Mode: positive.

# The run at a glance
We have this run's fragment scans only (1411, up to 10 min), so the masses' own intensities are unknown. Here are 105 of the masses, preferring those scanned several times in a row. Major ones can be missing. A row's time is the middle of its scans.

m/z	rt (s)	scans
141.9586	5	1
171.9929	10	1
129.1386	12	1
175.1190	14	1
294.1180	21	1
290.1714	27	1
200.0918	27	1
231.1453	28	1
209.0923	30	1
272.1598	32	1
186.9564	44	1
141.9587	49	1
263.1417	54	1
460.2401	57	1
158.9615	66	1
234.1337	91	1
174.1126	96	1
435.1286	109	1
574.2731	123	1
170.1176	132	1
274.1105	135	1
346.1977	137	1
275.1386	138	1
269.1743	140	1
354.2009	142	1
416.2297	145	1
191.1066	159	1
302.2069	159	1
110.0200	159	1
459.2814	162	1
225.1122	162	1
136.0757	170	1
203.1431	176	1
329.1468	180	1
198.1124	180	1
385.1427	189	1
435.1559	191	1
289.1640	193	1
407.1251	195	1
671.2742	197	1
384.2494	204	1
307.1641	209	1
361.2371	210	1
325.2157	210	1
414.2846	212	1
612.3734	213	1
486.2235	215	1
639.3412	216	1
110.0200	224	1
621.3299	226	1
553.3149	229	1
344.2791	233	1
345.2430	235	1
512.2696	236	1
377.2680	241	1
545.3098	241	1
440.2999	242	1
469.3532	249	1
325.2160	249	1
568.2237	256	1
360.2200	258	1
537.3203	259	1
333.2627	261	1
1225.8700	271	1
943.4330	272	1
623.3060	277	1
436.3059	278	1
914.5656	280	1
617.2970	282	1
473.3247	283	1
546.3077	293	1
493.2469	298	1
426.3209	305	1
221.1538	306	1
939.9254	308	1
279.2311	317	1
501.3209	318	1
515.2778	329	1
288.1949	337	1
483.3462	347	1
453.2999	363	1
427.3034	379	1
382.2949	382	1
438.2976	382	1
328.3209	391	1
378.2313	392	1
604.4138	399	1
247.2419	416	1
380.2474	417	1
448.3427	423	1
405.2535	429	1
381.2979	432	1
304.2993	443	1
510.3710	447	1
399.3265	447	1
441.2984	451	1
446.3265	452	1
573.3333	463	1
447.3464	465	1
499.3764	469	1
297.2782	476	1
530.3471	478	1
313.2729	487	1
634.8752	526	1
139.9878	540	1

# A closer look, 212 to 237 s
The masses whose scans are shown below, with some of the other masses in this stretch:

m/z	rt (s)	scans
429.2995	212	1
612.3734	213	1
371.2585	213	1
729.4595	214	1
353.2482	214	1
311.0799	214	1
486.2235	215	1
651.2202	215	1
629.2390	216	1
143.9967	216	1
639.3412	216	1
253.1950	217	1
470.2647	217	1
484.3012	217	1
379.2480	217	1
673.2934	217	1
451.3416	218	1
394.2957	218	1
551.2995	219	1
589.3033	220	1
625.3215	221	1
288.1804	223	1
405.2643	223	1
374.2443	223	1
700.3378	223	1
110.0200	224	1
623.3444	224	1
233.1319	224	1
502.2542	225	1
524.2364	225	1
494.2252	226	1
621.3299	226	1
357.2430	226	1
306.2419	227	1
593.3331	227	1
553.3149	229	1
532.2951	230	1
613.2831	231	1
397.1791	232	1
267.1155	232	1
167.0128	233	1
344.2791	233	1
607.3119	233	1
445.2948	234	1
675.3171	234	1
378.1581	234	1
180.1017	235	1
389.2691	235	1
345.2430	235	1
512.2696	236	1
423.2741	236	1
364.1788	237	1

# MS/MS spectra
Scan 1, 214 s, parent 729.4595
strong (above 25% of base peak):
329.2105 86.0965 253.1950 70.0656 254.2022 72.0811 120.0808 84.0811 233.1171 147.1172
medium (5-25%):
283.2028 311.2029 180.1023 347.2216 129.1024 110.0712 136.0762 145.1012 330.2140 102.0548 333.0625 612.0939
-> Small ions: 147.1172 C11H15+, 145.1012 C11H13+, 136.0762 C8H10NO+, 129.1024 C6H13N2O+, 120.0808 C8H10N+, 110.0712 C5H8N3+, 102.0548 C4H8NO2+, 86.0965 C5H12N+, 84.0811 C5H10N+, 72.0811 C4H10N+, 70.0656 C4H8N+. Possible markers: 120.0808 (phenylalanine immonium), 86.0965 (leucine or isoleucine immonium), 84.0811 (lysine or pipecolate immonium).

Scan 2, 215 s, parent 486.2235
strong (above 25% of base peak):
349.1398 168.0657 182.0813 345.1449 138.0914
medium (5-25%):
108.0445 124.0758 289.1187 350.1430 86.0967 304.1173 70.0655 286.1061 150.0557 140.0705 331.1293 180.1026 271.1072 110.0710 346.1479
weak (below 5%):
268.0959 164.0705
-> Small ions: 168.0657 C8H10NO3+, 138.0914 C8H12NO+, 124.0758 C7H10NO+, 110.0710 C5H8N3+, 108.0445 C6H6NO+, 86.0967 C5H12N+, 70.0655 C4H8N+. Ranked ion formulas (unconfirmed): C25H32N3O7+, score 0.18.

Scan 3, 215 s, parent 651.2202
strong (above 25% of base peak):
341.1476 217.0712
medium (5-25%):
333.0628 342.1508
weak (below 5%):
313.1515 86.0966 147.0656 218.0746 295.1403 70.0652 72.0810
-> Best ion formula, uncertain: C36H36NaO10+. This ion alone may not settle the call.

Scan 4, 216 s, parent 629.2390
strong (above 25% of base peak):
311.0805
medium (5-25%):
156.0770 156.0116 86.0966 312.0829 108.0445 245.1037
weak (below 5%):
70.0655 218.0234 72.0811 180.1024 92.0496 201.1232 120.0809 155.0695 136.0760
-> Best ion formula, uncertain: C36H37O10+. This ion alone may not settle the call. Much of the strong signal is not assigned to this ion.

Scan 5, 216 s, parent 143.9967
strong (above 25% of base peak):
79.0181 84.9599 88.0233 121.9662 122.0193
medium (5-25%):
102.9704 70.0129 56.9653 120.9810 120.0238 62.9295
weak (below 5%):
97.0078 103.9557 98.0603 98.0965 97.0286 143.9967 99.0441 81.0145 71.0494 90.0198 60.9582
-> Likely inorganic or metal-containing ion. This scan alone may not settle the call. (p = 0.78)

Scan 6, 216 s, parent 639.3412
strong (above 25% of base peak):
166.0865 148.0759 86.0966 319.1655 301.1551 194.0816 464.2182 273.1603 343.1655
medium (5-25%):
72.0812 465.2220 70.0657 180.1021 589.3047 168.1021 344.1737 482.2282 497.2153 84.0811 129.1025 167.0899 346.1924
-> Small ions: 129.1025 C6H13N2O+, 86.0966 C5H12N+, 84.0811 C5H10N+, 72.0812 C4H10N+, 70.0657 C4H8N+. Possible markers: 86.0966 (leucine or isoleucine immonium), 70.0657 (proline immonium).

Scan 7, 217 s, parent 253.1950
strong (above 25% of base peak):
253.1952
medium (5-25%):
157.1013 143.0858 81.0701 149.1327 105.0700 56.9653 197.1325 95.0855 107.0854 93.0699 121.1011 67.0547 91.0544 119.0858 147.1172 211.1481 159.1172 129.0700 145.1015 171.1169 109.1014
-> Neutral losses: C3H6 to 211.1481, C4H8 to 197.1325. Small ions: 171.1169 C13H15+, 159.1172 C12H15+, 157.1013 C12H13+, 149.1327 C11H17+, 147.1172 C11H15+, 145.1015 C11H13+, 143.0858 C11H11+, 129.0700 C10H9+, 121.1011 C9H13+, 119.0858 C9H11+, 109.1014 C8H13+, 107.0854 C8H11+, 105.0700 C8H9+, 95.0855 C7H11+, 93.0699 C7H9+, 91.0544 C7H7+, 81.0701 C6H9+, 67.0547 C5H7+. Possible markers: 91.0544 (benzyl or tropylium).

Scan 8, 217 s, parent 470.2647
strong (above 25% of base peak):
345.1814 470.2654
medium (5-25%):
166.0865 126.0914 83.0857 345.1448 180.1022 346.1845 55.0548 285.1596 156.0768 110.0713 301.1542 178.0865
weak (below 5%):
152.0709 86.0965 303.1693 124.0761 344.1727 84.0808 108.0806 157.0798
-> Composition C26H36N3O5+; not identified further. May be an in-source fragment. (p = 0.91).
Peaks:
55.0548 C4H7+
83.0857 C6H11+
86.0965 C5H12N+
110.0713 C5H8N3+
126.0914 C7H12NO+
152.0709 C8H10NO2+
156.0768 C6H10N3O2+
166.0865 C9H12NO2+
178.0865 C10H12NO2+
180.1022 C10H14NO2+
285.1596 C17H21N2O2+
301.1542 C17H21N2O3+
345.1448 C18H21N2O5+
345.1814 C19H25N2O4+
470.2654 precursor

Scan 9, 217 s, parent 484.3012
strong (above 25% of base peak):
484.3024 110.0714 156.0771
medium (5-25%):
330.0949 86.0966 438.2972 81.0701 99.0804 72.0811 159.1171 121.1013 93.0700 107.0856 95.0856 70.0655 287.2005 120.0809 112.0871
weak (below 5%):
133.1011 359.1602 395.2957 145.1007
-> C24H42N3O7+; most likely C24H41N3O7 as [M+H]+. No structure assigned. (p = 0.77). Likely class: Carboxylic acids and derivatives. This scan alone may not settle the call.
Peaks:
70.0655 C4H8N+
72.0811 C4H10N+
81.0701 C6H9+
86.0966 C5H12N+
93.0700 C7H9+
95.0856 C7H11+
99.0804 C6H11O+
107.0856 C8H11+
110.0714 C5H8N3+
112.0871 C5H10N3+
120.0809 C8H10N+
121.1013 C9H13+
133.1011 C10H13+
145.1007 C11H13+
156.0771 C6H10N3O2+
159.1171 C12H15+
287.2005 C19H27O2+
438.2972 C23H40N3O5+
484.3024 precursor

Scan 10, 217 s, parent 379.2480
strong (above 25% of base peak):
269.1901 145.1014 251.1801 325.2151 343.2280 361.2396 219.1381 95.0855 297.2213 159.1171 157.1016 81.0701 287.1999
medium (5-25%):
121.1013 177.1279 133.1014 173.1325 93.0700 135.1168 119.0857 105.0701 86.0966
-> Precursor ion composition C22H35O5+; no structure assigned.
Peaks:
81.0701 C6H9+
93.0700 C7H9+
95.0855 C7H11+
105.0701 C8H9+
119.0857 C9H11+
121.1013 C9H13+
133.1014 C10H13+
135.1168 C10H15+
145.1014 C11H13+
157.1016 C12H13+
159.1171 C12H15+
173.1325 C13H17+
177.1279 C12H17O+
219.1381 C14H19O2+
251.1801 C19H23+
269.1901 C19H25O+
287.1999 C19H27O2+
297.2213 C21H29O+
325.2151 C22H29O2+
343.2280 C22H31O3+

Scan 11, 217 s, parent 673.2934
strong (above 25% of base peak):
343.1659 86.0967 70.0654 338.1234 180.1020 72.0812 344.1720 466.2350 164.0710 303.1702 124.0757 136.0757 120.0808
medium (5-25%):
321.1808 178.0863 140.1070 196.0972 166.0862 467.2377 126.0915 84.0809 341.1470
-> Small ions: 140.1070 C8H14NO+, 136.0757 C8H10NO+, 126.0915 C7H12NO+, 124.0757 C7H10NO+, 120.0808 C8H10N+, 86.0967 C5H12N+, 84.0809 C5H10N+, 72.0812 C4H10N+, 70.0654 C4H8N+. Possible markers: 136.0757 (tyrosine immonium), 120.0808 (phenylalanine immonium), 86.0967 (leucine or isoleucine immonium). Ranked ion formulas (unconfirmed): C29H45N4O14+, score 0.11.

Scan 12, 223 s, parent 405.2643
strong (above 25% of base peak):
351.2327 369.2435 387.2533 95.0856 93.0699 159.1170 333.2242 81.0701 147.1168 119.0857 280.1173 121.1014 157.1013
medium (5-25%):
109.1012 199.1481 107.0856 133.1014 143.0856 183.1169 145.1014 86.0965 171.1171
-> Neutral losses: H2O to 387.2533, 2 H2O to 369.2435, 3 H2O to 351.2327. Small ions: 171.1171 C13H15+, 159.1170 C12H15+, 157.1013 C12H13+, 147.1168 C11H15+, 145.1014 C11H13+, 143.0856 C11H11+, 133.1014 C10H13+, 121.1014 C9H13+, 119.0857 C9H11+, 109.1012 C8H13+, 107.0856 C8H11+, 95.0856 C7H11+, 93.0699 C7H9+, 86.0965 C5H12N+, 81.0701 C6H9+. Possible markers: 86.0965 (leucine or isoleucine immonium).

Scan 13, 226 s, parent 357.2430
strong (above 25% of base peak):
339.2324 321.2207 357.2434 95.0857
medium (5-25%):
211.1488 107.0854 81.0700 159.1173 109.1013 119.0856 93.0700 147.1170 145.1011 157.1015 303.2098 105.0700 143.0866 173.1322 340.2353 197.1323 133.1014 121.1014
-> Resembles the [M+H]+ spectrum of 9-acetyl-17-hydroxy-10,14-dimethyl-20-oxahexacyclo[11.9.0.0<2,10>.0<4,9>.0<14, 19>.0<19,21>]docosane (CC(=O)C12CCCCC1CC1C3CC4OC45CC(O)CCC5(C)C3CCC12C, m/z 387.2894); the precursor differs by -C2H6. 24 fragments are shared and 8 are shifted. That gives C23H32O3 ([M+H]+). The formula is firmer than the structure.
Peaks:
81.0700 C6H9+
93.0700 C7H9+
95.0857 C7H11+
105.0700 C8H9+
107.0854 C8H11+
109.1013 C8H13+
119.0856 C9H11+
121.1014 C9H13+
133.1014 C10H13+
143.0866 C11H11+
145.1011 C11H13+
147.1170 C11H15+
157.1015 C12H13+
159.1173 C12H15+
173.1322 C13H17+
197.1323 C15H17+
211.1488 C16H19+
303.2098 C23H27+
321.2207 C23H29O+
339.2324 C23H31O2+
357.2434 precursor

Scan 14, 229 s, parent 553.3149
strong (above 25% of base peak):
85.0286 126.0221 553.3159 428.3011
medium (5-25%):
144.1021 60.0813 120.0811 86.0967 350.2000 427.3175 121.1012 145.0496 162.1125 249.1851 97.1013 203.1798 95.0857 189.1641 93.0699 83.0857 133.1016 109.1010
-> Best ion formula, uncertain: C25H49N2O9S+. (p = 0.56).
Possible structures for C25H48N2O9S [M+H]+ (probability):
C[N+](C)(C)CC(CC(=O)[O-])OC(=O)CC(O)CCCCCCCCCCCCC(=O)NCCS(=O)(=O)O (in silico) (12%)
other (88%)
Peaks:
60.0813 C3H10N+
83.0857 C6H11+
85.0286 C4H5O2+
86.0967 C5H12N+
93.0699 C7H9+
95.0857 C7H11+
97.1013 C7H13+
109.1010 C8H13+
120.0811 C8H10N+
121.1012 C9H13+
126.0221 C2H8NO3S+
133.1016 C10H13+
144.1021 C7H14NO2+
145.0496 C6H9O4+
162.1125 C7H16NO3+
189.1641 C14H21+
203.1798 C15H23+
249.1851 C16H25O2+
350.2000 C16H32NO5S+
427.3175 C23H43N2O5+
428.3011 C23H42NO6+
553.3159 precursor

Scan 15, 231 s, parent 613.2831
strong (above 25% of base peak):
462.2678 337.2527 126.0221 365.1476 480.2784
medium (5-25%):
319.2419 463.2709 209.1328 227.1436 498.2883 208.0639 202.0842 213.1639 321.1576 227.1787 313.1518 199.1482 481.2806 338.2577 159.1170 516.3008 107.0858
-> [M+NH4]+ of C26H45NO10S2; a weak lead is 3-Sulfocholyltaurine, CC(CCC(=O)NCCS(=O)(=O)O)C1CCC2C3C(O)CC4CC(OS(=O)(=O)O)CCC4(C)C3CC(O)C12C or something close to it. (p = 0.52). Likely class: Steroids and steroid derivatives. This scan alone may not settle the call.
Possible structures for C26H45NO10S2 [M+NH4]+ (probability):
3-Sulfocholyltaurine, CC(CCC(=O)NCCS(=O)(=O)O)C1CCC2C3C(O)CC4CC(OS(=O)(=O)O)CCC4(C)C3CC(O)C12C (25%)
CC(CCC(=O)NCCS(=O)(=O)O)C1CCC2C3C(OS(=O)(=O)O)CC4CC(O)CCC4(C)C3CC(O)C12C (12%)
CC(CCC(=O)NCCS(=O)(=O)O)C1CCC2C3C(O)CC4CC(O)CCC4(C)C3CC(OS(=O)(=O)O)C12C (in silico) (3%)
other (60%)
Peaks:
107.0858 C8H11+
126.0221 C2H8NO3S+
159.1170 C12H15+
199.1482 C15H19+
208.0639 C7H14NO4S+
213.1639 C16H21+
227.1436 C16H19O+
227.1787 C17H23+
462.2678 C22H40NO9+
480.2784 C22H42NO10+
516.3008 C26H46NO7S+

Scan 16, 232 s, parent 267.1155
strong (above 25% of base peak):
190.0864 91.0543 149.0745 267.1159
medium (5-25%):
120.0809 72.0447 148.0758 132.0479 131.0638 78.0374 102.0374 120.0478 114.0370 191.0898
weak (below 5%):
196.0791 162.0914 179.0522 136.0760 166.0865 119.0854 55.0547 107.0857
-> Tentatively 3-[(2-phenylacetyl)amino]-N-(2-sulfanylethyl)propanamide, O=C(CCNC(=O)Cc1ccccc1)NCCS (C13H18N2O2S, [M+H]+). (p = 0.65).
Possible structures for C13H18N2O2S [M+H]+ (probability):
3-[(2-phenylacetyl)amino]-N-(2-sulfanylethyl)propanamide, O=C(CCNC(=O)Cc1ccccc1)NCCS (65%)
other (35%)
Peaks:
72.0447 C3H6NO+
78.0374 C2H8NS+
91.0543 C7H7+
102.0374 C4H8NS+
114.0370 C5H8NS+
120.0478 C4H10NOS+
120.0809 C8H10N+
131.0638 C5H11N2S+
132.0479 C5H10NOS+
148.0758 C9H10NO+
149.0745 C5H13N2OS+
162.0914 C10H12NO+
190.0864 C11H12NO2+
196.0791 C10H14NOS+
267.1159 precursor

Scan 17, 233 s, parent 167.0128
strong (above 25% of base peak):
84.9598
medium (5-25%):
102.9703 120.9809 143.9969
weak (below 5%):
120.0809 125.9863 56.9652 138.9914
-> Likely inorganic or metal-containing ion. (p = 0.80)

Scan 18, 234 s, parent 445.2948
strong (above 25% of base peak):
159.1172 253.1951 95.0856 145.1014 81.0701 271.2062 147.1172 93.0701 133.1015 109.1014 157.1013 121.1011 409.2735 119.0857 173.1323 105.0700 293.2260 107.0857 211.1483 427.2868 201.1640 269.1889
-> Composition C27H41O5+; not identified further. (p = 0.99).
Peaks:
81.0701 C6H9+
93.0701 C7H9+
95.0856 C7H11+
105.0700 C8H9+
107.0857 C8H11+
109.1014 C8H13+
119.0857 C9H11+
121.1011 C9H13+
133.1015 C10H13+
145.1014 C11H13+
147.1172 C11H15+
157.1013 C12H13+
159.1172 C12H15+
173.1323 C13H17+
201.1640 C15H21+
211.1483 C16H19+
253.1951 C19H25+
269.1889 C19H25O+
271.2062 C19H27O+
293.2260 C22H29+
409.2735 C27H37O3+

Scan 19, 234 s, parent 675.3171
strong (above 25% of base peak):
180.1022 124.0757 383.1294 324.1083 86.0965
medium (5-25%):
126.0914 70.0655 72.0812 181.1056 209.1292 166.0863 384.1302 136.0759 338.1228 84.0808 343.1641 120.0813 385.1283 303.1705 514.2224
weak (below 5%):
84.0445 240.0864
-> Small ions: 136.0759 C8H10NO+, 126.0914 C7H12NO+, 124.0757 C7H10NO+, 120.0813 C8H10N+, 86.0965 C5H12N+, 84.0808 C5H10N+, 72.0812 C4H10N+, 70.0655 C4H8N+. Possible markers: 86.0965 (leucine or isoleucine immonium), 70.0655 (proline immonium).

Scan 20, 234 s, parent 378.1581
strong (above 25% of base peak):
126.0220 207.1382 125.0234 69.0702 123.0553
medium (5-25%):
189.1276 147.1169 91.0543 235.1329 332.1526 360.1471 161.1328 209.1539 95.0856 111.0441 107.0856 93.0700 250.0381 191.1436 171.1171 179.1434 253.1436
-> Neutral losses: H2O to 360.1471, CH2O2 to 332.1526. Ranked ion formulas (unconfirmed): C16H28NO7S+, score 0.63; C19H25ClN3O3+, score 0.23; C18H25N3O4P+, score 0.11. If right, neutral C16H27NO7S, [M+H]+. Under C16H28NO7S+: assigned product ions: 360.1471 C16H26NO6S+, 332.1526 C15H26NO5S+, 253.1436 C14H21O4+, 250.0381 C8H12NO6S+, 235.1329 C14H19O3+, 209.1539 C13H21O2+, 207.1382 C13H19O2+, 191.1436 C13H19O+, 189.1276 C13H17O+, 179.1434 C12H19O+, 171.1171 C13H15+, 161.1328 C12H17+, 147.1169 C11H15+, 126.0220 C2H8NO3S+, 125.0234 C6H5O3+, 111.0441 C6H7O2+, 107.0856 C8H11+, 95.0856 C7H11+, 93.0700 C7H9+, 91.0543 C7H7+, 69.0702 C5H9+.

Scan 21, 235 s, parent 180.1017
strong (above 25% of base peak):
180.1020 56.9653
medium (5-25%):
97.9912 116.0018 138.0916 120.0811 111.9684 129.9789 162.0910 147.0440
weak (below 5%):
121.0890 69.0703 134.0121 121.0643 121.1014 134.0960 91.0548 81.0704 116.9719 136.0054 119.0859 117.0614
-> Composition C10H14NO2+; not identified further.

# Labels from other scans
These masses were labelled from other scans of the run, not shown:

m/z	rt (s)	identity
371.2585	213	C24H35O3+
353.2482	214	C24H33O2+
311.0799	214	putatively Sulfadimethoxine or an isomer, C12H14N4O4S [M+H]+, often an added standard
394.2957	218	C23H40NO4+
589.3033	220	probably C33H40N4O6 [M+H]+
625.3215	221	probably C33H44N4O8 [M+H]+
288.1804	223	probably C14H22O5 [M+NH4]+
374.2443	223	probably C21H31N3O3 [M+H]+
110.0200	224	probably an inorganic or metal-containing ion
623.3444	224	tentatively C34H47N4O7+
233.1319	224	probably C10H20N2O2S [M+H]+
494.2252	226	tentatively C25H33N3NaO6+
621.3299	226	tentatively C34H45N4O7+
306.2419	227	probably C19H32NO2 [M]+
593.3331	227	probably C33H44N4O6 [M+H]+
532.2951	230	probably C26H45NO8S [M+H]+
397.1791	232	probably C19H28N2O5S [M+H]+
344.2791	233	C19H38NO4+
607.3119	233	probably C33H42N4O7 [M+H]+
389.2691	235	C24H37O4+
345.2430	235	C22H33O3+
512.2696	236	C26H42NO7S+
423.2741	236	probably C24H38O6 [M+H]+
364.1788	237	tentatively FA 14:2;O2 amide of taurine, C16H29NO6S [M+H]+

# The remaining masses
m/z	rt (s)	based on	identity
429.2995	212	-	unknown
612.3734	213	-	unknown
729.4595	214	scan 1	unknown
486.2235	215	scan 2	unknown
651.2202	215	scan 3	tentatively C36H36NaO10+
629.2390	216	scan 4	tentatively C36H37O10+ (the spectrum may be mixed)
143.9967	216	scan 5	probably an inorganic or metal-containing ion
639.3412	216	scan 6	unknown
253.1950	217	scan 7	unknown
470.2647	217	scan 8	probably C26H36N3O5+
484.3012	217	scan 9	probably C24H41N3O7 [M+H]+
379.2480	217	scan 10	C22H35O5+
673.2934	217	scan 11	unknown
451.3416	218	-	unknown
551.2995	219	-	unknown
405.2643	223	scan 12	unknown
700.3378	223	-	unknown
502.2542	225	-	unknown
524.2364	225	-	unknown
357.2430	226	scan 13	probably C23H32O3 [M+H]+
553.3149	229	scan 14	tentatively C25H49N2O9S+
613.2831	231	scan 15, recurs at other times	tentatively 3-Sulfocholyltaurine or an isomer, C26H45NO10S2 [M+NH4]+ (perhaps background, or a peak's tail)
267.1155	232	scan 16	tentatively 3-[(2-phenylacetyl)amino]-N-(2-sulfanylethyl)propanamide, C13H18N2O2S [M+H]+
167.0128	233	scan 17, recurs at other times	probably an inorganic or metal-containing ion (perhaps background, or a peak's tail)
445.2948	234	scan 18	C27H41O5+
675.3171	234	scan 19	unknown
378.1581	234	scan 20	unknown
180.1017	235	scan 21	probably C10H14NO2+